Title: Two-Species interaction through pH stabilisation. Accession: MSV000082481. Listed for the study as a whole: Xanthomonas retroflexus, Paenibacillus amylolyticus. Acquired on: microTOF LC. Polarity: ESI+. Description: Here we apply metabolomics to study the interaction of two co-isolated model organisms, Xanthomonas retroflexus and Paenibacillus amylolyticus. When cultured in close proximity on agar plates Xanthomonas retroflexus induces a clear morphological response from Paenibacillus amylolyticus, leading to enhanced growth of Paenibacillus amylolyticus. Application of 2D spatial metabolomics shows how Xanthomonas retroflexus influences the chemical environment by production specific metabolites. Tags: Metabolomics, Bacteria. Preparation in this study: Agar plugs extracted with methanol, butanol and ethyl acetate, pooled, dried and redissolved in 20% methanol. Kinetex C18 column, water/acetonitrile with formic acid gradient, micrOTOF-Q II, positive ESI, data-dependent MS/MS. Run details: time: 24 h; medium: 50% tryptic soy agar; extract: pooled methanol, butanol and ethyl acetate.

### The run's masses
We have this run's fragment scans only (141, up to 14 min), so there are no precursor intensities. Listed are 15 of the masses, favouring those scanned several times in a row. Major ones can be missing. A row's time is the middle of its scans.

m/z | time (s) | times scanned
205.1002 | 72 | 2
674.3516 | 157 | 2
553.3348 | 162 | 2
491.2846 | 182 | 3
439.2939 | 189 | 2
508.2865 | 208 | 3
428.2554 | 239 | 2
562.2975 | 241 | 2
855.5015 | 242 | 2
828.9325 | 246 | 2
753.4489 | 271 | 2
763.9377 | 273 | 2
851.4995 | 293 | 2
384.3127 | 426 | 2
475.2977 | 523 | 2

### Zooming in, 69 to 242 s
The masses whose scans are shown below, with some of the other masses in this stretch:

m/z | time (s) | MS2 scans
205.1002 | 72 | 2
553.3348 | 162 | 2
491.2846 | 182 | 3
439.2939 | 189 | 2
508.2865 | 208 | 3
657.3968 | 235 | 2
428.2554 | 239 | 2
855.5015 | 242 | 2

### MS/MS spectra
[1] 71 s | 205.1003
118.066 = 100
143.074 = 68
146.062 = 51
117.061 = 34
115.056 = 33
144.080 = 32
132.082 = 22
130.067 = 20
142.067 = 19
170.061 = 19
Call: [M+H]+ of C11H12N2O2, probably Tryptophan, NC(Cc1c[nH]c2ccccc12)C(=O)O. Estimated probability 0.72.
Assigned peaks: 170.061 C11H8NO+ (loss of H2O + NH3) | 146.062 C9H8NO+ (loss of C2H5NO) | 142.067 C10H8N+ (loss of CH5NO2) | 132.082 C9H10N+ (loss of C2H3NO2) | 130.067 C9H8N+ indolylmethyl (quinolinium) | 118.066 C8H8N+ (loss of C3H5NO2) | 115.056 C9H7+ (loss of C2H6N2O2)
Chance of each structure for C11H12N2O2 [M+H]+: Tryptophan, NC(Cc1c[nH]c2ccccc12)C(=O)O (72%) | none of these (28%)

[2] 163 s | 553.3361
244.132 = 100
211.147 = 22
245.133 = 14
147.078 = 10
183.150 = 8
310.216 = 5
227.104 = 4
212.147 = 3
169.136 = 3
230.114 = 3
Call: [M+H]+ of C26H44N6O7; a weak lead is CC(C)CC(N)C(=O)N1CCCC1C(=O)NC(C(=O)N1CCCC1C(=O)NC(CCC(N)=O)C(=O)O)C(C)C or something close to it. Estimated probability 0.54.
Assigned peaks: 183.150 C10H19N2O+ | 147.078 C5H11N2O3+

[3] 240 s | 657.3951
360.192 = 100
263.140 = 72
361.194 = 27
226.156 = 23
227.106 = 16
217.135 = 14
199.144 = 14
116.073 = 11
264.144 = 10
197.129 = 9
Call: [M+H]+ of C34H52N6O7; a weak lead is CC(C)C(N)C(=O)NC(C(=O)NC(C(=O)N1CCCC1C(=O)N1CCCC1C(=O)NC(Cc1ccccc1)C(=O)O)C(C)C)C(C)C or something close to it. Estimated probability 0.61. Class: Polypeptides. This scan alone may not settle the call.
Assigned peaks: 263.140 C14H19N2O3+ | 226.156 C11H20N3O2+ | 217.135 C13H17N2O+ | 197.129 C10H17N2O2+ | 116.073 C5H10NO2+

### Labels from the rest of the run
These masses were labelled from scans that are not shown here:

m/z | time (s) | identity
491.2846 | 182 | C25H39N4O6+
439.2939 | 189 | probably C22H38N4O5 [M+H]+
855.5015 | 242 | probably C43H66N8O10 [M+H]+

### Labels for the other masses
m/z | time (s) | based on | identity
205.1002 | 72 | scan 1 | likely Tryptophan, C11H12N2O2 [M+H]+
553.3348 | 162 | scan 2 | tentatively CC(C)CC(N)C(=O)N1CCCC1C(=O)NC(C(=O)N1CCCC1C(=O)NC(CCC(N)=O)C(=O)O)C(C)C or an isomer, C26H44N6O7 [M+H]+
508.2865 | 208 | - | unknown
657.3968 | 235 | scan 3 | tentatively CC(C)C(N)C(=O)NC(C(=O)NC(C(=O)N1CCCC1C(=O)N1CCCC1C(=O)NC(Cc1ccccc1)C(=O)O)C(C)C)C(C)C or an isomer, C34H52N6O7 [M+H]+
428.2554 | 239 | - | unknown